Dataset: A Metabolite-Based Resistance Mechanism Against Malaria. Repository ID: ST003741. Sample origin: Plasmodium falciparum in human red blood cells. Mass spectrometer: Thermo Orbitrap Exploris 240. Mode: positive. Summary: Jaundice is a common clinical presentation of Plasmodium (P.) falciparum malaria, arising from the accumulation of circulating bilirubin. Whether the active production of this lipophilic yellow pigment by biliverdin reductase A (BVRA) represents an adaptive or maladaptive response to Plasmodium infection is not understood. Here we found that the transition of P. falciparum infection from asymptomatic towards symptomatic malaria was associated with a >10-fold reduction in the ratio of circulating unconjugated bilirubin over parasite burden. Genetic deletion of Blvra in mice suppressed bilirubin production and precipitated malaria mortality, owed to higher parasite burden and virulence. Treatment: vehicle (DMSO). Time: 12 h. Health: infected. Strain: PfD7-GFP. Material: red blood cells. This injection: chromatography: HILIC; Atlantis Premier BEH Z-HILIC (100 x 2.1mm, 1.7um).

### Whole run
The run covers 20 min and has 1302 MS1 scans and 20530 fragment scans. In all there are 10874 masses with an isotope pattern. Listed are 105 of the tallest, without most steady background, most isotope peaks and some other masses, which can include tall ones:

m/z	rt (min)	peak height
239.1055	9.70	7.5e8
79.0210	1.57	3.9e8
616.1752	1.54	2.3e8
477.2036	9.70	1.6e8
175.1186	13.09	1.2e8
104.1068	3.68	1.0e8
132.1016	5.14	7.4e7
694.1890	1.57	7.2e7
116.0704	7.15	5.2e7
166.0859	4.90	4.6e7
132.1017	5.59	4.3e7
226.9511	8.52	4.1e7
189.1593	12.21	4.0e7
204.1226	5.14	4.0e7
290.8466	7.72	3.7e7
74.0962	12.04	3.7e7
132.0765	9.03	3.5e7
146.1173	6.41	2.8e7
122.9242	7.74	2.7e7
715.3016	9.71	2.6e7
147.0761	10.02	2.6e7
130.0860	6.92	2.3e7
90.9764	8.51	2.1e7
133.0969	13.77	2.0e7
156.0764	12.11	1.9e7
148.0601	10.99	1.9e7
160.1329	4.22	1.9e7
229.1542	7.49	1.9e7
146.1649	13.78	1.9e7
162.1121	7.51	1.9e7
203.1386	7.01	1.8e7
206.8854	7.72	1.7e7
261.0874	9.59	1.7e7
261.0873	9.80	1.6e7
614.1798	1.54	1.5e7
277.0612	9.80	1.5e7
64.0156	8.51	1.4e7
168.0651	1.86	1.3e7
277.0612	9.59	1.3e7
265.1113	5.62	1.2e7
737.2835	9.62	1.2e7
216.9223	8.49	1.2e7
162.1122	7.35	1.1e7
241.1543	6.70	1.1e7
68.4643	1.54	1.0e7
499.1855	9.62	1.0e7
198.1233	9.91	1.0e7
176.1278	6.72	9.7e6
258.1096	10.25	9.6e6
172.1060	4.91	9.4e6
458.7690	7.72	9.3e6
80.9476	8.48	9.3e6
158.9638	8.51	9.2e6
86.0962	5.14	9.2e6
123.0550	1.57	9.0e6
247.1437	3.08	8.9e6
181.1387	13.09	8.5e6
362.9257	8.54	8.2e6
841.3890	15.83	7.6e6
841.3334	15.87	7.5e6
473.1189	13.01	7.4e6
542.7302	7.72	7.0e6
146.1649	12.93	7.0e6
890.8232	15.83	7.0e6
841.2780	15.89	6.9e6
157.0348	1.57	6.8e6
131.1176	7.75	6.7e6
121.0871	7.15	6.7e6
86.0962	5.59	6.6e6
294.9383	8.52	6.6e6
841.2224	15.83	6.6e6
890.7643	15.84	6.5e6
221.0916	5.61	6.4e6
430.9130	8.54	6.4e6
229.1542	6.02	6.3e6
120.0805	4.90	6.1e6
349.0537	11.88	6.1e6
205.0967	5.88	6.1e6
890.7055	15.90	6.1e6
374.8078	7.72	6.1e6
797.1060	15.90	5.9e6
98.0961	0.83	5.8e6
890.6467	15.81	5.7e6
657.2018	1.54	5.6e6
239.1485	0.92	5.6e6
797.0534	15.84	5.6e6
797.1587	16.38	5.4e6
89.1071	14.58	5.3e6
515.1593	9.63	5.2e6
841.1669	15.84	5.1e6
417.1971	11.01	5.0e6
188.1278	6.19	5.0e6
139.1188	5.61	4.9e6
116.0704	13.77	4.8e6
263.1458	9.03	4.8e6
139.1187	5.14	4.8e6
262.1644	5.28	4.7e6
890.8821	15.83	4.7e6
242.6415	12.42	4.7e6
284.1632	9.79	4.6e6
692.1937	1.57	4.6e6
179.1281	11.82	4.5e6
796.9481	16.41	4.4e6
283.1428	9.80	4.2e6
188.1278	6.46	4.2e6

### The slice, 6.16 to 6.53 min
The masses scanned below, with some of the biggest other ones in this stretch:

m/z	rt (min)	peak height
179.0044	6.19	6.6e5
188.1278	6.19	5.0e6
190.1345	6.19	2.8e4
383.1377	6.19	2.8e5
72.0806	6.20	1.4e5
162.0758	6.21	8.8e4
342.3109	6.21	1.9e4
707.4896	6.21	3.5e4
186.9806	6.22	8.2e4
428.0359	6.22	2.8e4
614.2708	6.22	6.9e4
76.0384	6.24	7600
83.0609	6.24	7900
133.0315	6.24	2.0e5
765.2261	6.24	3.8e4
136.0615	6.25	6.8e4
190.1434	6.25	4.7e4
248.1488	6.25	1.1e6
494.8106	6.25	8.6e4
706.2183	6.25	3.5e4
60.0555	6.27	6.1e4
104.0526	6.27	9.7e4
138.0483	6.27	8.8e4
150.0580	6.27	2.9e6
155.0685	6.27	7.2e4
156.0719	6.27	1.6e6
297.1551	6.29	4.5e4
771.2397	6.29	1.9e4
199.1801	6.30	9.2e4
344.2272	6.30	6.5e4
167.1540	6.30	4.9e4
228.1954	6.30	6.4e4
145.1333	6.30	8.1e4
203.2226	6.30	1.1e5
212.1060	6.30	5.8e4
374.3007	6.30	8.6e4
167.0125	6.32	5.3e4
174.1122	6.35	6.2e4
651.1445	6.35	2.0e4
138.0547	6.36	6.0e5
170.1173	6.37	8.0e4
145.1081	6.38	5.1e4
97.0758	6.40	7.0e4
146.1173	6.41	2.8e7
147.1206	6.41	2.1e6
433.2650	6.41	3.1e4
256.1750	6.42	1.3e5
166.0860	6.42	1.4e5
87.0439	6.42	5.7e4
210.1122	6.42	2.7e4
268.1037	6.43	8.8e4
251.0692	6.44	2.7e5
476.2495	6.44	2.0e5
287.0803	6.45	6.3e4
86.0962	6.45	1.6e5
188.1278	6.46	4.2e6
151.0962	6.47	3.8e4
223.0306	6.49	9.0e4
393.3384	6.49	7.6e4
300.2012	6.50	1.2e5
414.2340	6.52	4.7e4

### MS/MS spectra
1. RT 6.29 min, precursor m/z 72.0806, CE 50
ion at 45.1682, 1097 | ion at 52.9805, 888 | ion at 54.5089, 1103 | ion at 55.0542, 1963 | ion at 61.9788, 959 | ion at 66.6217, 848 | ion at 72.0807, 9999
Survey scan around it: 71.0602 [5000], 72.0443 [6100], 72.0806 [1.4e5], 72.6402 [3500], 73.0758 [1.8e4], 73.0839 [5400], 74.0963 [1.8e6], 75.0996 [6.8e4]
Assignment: Neutral losses: NH3 to 55.0542. Ion formula C4H10N+; adduct and structure open.

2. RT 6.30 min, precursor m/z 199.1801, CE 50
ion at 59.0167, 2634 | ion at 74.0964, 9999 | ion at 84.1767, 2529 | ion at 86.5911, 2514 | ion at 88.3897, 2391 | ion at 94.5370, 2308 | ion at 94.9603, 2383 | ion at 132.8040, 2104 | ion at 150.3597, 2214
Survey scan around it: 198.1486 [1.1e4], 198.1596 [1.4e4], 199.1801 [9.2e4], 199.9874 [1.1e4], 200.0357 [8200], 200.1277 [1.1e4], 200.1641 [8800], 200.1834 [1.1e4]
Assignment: Ion formula C11H23N2O+; adduct and structure open. Some main peaks are unassigned, so the spectrum may be mixed.

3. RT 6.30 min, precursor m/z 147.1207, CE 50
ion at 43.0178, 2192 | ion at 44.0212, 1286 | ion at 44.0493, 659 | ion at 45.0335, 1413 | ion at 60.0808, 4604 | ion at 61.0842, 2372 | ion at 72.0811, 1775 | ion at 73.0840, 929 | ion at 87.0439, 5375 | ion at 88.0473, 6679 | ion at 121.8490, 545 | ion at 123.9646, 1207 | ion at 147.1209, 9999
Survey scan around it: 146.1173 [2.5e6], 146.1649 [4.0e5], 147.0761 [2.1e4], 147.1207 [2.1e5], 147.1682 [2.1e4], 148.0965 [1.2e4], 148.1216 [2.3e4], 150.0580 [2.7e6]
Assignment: Neutral losses: C3H9N to 88.0473. Ion formula C7H16NO2+; adduct and structure open. The selected precursor is its M+1 isotope peak.

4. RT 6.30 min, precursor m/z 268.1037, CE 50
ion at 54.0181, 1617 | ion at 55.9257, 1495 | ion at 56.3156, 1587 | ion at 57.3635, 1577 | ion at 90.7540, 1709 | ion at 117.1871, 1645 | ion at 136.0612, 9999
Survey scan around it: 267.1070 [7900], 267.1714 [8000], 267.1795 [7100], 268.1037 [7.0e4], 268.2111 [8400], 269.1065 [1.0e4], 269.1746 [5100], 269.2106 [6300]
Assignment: Neutral losses: C5H8O4 to 136.0612. Ion formula probably C10H14N5O4+.
Candidates for C10H13N5O4 [M+H]+, with the chance of each:
  2-(hydroxymethyl)-5-(2-imino-1H-purin-9-yl)oxolane-3,4-diol, N=c1nc2c(c[nH]1)ncn2C1OC(CO)C(O)C1O, p=16%
  Adenosine, Nc1ncnc2c1ncn2C1OC(CO)C(O)C1O, p=6%
  2-(6-aminopurin-9-yl)oxane-3,4,5-triol, Nc1ncnc2c1ncn2C1OCC(O)C(O)C1O, p=4%
  not listed, p=74%

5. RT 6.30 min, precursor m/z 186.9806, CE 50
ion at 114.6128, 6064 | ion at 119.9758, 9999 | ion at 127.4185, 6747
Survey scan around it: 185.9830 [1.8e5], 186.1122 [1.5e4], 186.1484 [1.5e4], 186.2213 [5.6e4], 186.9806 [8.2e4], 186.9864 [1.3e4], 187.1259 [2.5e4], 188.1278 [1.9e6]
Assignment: Likely inorganic or metal-containing ion. This scan alone may not settle the call.

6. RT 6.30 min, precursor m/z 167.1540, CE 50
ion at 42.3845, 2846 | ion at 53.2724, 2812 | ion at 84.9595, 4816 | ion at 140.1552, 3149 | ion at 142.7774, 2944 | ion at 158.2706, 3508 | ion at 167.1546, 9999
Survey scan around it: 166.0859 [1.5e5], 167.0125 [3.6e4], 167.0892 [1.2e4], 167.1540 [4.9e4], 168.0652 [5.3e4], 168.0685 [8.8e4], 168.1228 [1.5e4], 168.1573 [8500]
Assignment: Ion formula probably C10H19N2+. This scan alone may not settle the call. Some main peaks are unassigned, so the spectrum may be mixed. The spectrum may be mixed.

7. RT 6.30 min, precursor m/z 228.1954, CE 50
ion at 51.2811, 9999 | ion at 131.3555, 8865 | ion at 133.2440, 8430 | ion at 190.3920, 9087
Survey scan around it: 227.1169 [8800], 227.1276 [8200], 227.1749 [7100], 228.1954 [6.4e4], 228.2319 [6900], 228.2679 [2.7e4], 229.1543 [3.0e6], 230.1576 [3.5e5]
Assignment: Ion formula C13H26NO2+; adduct and structure open. This scan alone may not settle the call. Some main peaks are unassigned, so the spectrum may be mixed.

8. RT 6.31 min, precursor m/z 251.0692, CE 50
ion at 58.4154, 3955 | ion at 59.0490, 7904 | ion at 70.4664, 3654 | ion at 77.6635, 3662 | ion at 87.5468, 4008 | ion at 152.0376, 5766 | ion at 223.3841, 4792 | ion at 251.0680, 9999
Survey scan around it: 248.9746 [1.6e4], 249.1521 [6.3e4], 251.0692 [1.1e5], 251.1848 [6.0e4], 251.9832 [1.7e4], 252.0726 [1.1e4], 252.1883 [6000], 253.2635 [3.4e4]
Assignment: Fragments: 152.0376 C4H10NO3S+, 59.0490 C3H7O+. Ion formula probably C8H15N2O5S+.

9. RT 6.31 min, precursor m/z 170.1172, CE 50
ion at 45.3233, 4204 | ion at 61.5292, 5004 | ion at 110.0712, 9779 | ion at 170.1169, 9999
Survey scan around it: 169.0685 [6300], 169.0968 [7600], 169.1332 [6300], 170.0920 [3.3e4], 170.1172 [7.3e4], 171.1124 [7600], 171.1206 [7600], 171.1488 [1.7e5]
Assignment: Ion formula probably C9H16NO2+. This scan alone may not settle the call.

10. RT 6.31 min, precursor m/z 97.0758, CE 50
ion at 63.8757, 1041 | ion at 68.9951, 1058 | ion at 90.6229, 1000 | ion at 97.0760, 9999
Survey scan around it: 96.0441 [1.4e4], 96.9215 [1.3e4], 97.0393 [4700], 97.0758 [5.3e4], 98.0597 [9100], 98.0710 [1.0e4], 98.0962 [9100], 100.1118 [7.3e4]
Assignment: Ion formula C5H9N2+; adduct and structure open. This scan alone may not settle the call.

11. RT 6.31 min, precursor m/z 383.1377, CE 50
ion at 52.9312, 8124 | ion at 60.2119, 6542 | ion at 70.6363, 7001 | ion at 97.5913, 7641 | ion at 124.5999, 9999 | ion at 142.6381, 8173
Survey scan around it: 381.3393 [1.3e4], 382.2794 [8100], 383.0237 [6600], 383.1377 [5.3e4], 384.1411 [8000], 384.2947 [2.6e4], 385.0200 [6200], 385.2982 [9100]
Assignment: Ion formula probably C16H23N4O5S+. This scan alone may not settle the call. Some main peaks are unassigned, so the spectrum may be mixed.

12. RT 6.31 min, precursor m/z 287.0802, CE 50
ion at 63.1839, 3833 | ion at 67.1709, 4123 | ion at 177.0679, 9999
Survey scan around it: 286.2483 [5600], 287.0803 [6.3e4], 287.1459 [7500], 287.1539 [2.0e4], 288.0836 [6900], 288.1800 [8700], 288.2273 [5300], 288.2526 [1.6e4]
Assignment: Likely CCC1(COP(C)(=O)OC)COP(C)(=O)OC1 (C9H20O6P2, [M+H]+). This scan alone may not settle the call.
Candidates for C9H20O6P2 [M+H]+, with the chance of each:
  CCC1(COP(C)(=O)OC)COP(C)(=O)OC1, p=73%
  not listed, p=27%

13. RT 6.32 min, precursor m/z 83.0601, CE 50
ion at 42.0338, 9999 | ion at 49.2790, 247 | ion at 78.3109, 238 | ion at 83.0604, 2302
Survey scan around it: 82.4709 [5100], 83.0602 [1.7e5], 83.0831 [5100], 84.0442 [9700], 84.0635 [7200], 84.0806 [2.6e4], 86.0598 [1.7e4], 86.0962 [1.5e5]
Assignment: Ion formula C4H7N2+; adduct and structure open. This scan alone may not settle the call.

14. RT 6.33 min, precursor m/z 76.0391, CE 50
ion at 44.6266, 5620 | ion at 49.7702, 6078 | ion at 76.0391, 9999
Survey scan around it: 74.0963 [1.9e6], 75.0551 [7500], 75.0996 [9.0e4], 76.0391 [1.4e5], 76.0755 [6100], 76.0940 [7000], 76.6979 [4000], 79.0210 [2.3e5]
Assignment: Ion formula probably C2H6NO2+. This scan alone may not settle the call.

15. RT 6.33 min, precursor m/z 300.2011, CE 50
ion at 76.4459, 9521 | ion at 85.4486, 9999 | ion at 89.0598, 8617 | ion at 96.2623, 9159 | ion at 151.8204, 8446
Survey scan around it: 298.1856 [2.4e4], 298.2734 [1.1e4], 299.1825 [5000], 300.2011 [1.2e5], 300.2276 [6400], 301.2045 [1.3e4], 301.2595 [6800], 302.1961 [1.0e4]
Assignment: Ion formula probably C12H30NO7+. This scan alone may not settle the call. Some main peaks are unassigned, so the spectrum may be mixed.

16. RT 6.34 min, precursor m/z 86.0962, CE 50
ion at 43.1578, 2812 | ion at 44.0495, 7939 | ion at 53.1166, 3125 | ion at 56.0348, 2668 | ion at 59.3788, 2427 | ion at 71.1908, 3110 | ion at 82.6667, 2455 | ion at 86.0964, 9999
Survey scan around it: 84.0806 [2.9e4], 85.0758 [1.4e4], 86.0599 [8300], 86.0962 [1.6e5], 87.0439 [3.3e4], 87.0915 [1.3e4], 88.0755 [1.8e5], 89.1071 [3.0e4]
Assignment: Neutral losses: C3H6 to 44.0495. Ion formula C5H12N+; adduct and structure open. This scan alone may not settle the call.

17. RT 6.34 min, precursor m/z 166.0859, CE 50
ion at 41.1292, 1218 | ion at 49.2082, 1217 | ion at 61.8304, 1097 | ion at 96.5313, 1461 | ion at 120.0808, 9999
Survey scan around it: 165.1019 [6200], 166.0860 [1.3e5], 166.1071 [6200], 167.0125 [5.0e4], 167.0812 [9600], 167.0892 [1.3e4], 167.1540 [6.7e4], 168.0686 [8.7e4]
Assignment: Neutral losses: CH2O2 to 120.0808. Ion C9H12NO2+, likely [M+H]+ of C9H11NO2; structure open. This scan alone may not settle the call.
Candidates for C9H11NO2 [M+H]+, with the chance of each:
  Phenylalanine, NC(Cc1ccccc1)C(=O)O, p=13%
  not listed, p=87%

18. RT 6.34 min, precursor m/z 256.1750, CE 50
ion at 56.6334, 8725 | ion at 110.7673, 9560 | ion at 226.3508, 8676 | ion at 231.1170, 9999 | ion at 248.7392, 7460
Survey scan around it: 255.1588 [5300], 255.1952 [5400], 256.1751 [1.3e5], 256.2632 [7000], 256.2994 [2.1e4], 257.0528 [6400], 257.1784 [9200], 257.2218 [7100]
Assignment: Ion formula probably C10H26NO6+. Another ion of the same compound would help confirm this. Some main peaks are unassigned, so the spectrum may be mixed.

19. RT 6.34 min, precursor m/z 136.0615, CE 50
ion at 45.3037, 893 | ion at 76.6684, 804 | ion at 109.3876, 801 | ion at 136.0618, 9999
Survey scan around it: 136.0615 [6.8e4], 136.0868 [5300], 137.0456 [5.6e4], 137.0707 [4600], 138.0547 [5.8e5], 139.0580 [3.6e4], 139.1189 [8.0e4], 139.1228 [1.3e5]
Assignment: Ion formula C5H6N5+; adduct and structure open. This scan alone may not settle the call.

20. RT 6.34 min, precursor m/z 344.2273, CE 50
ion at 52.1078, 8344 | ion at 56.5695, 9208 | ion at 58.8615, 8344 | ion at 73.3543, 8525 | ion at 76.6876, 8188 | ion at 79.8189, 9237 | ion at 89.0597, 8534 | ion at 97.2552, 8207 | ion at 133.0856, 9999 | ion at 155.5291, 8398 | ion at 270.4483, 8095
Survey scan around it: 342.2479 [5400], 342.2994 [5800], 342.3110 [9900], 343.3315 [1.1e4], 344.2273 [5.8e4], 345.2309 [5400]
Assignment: Ion formula probably C14H34NO8+. This scan alone may not settle the call. Some main peaks are unassigned, so the spectrum may be mixed.

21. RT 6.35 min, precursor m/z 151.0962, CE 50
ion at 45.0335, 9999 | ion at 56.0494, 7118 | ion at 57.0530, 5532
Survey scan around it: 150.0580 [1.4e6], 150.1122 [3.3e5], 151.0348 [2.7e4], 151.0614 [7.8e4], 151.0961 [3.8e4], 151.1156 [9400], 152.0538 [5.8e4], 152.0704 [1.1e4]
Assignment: Tentatively Triethylene glycol, OCCOCCOCCO (C6H14O4, [M+H]+). The spectrum may be mixed.

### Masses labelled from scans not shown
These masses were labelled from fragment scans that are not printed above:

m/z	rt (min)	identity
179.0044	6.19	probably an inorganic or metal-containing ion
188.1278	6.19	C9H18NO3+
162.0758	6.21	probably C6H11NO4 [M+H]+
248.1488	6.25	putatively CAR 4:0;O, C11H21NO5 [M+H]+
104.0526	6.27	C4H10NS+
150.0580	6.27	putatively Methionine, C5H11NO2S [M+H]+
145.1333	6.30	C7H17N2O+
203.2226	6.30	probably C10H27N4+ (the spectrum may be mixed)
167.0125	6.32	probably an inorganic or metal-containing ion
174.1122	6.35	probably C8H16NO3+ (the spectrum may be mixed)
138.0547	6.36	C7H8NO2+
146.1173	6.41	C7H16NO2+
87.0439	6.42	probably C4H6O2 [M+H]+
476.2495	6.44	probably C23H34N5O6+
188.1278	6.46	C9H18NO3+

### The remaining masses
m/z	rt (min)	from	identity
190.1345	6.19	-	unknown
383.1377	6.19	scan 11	tentatively C16H23N4O5S+ (the spectrum may be mixed)
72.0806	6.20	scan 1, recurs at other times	probably C4H10N+ (perhaps background, or a peak's tail)
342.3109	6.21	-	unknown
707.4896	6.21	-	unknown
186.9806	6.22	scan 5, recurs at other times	probably an inorganic or metal-containing ion (perhaps background, or a peak's tail)
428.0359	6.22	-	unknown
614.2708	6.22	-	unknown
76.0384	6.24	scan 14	tentatively C2H6NO2+
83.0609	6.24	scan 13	probably C4H7N2+
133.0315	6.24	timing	probably [M+H-NH3]+ of the molecule that gives 150.0580 (putatively Methionine)
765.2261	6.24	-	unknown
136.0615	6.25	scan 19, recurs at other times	probably C5H6N5+ (perhaps background, or a peak's tail)
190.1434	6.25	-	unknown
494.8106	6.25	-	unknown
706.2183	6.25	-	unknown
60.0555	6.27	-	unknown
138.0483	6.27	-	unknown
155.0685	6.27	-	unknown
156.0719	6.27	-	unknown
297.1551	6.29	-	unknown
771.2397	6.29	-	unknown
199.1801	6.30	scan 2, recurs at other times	probably C11H23N2O+ (the spectrum may be mixed) (perhaps background, or a peak's tail)
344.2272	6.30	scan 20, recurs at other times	tentatively C14H34NO8+ (the spectrum may be mixed) (perhaps background, or a peak's tail)
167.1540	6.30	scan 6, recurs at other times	tentatively C10H19N2+ (the spectrum may be mixed) (perhaps background, or a peak's tail)
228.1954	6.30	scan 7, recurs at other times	probably C13H26NO2+ (the spectrum may be mixed) (perhaps background, or a peak's tail)
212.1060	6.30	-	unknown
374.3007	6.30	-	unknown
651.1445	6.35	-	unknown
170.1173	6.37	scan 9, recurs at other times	tentatively C9H16NO2+ (perhaps background, or a peak's tail)
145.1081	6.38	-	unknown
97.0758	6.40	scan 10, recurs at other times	probably C5H9N2+ (perhaps background, or a peak's tail)
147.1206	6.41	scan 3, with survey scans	probably an isotope peak of 146.1173
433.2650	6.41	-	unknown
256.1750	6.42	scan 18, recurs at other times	tentatively C10H26NO6+ (the spectrum may be mixed) (perhaps background, or a peak's tail)
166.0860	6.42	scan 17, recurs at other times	probably C9H11NO2 [M+H]+ (perhaps background, or a peak's tail)
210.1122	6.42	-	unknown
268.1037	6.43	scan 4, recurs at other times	tentatively C10H14N5O4+ (perhaps background, or a peak's tail)
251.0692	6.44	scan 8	tentatively C8H15N2O5S+
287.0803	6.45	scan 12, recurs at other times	likely CCC1(COP(C)(=O)OC)COP(C)(=O)OC1, C9H20O6P2 [M+H]+, usually a lab contaminant (perhaps background, or a peak's tail)
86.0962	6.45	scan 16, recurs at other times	probably C5H12N+ (perhaps background, or a peak's tail)
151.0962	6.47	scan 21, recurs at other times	tentatively Triethylene glycol, C6H14O4 [M+H]+ (the spectrum may be mixed), usually a lab contaminant (perhaps background, or a peak's tail)
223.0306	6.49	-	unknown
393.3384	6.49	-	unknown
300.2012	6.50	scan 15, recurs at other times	tentatively C12H30NO7+ (the spectrum may be mixed) (perhaps background, or a peak's tail)
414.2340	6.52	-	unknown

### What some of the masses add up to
- At 6.27 min, 2 masses probably come from one molecule, putatively Methionine (C5H11NO2S): 150.0580 [M+H]+ and 133.0315 [M+H-NH3]+.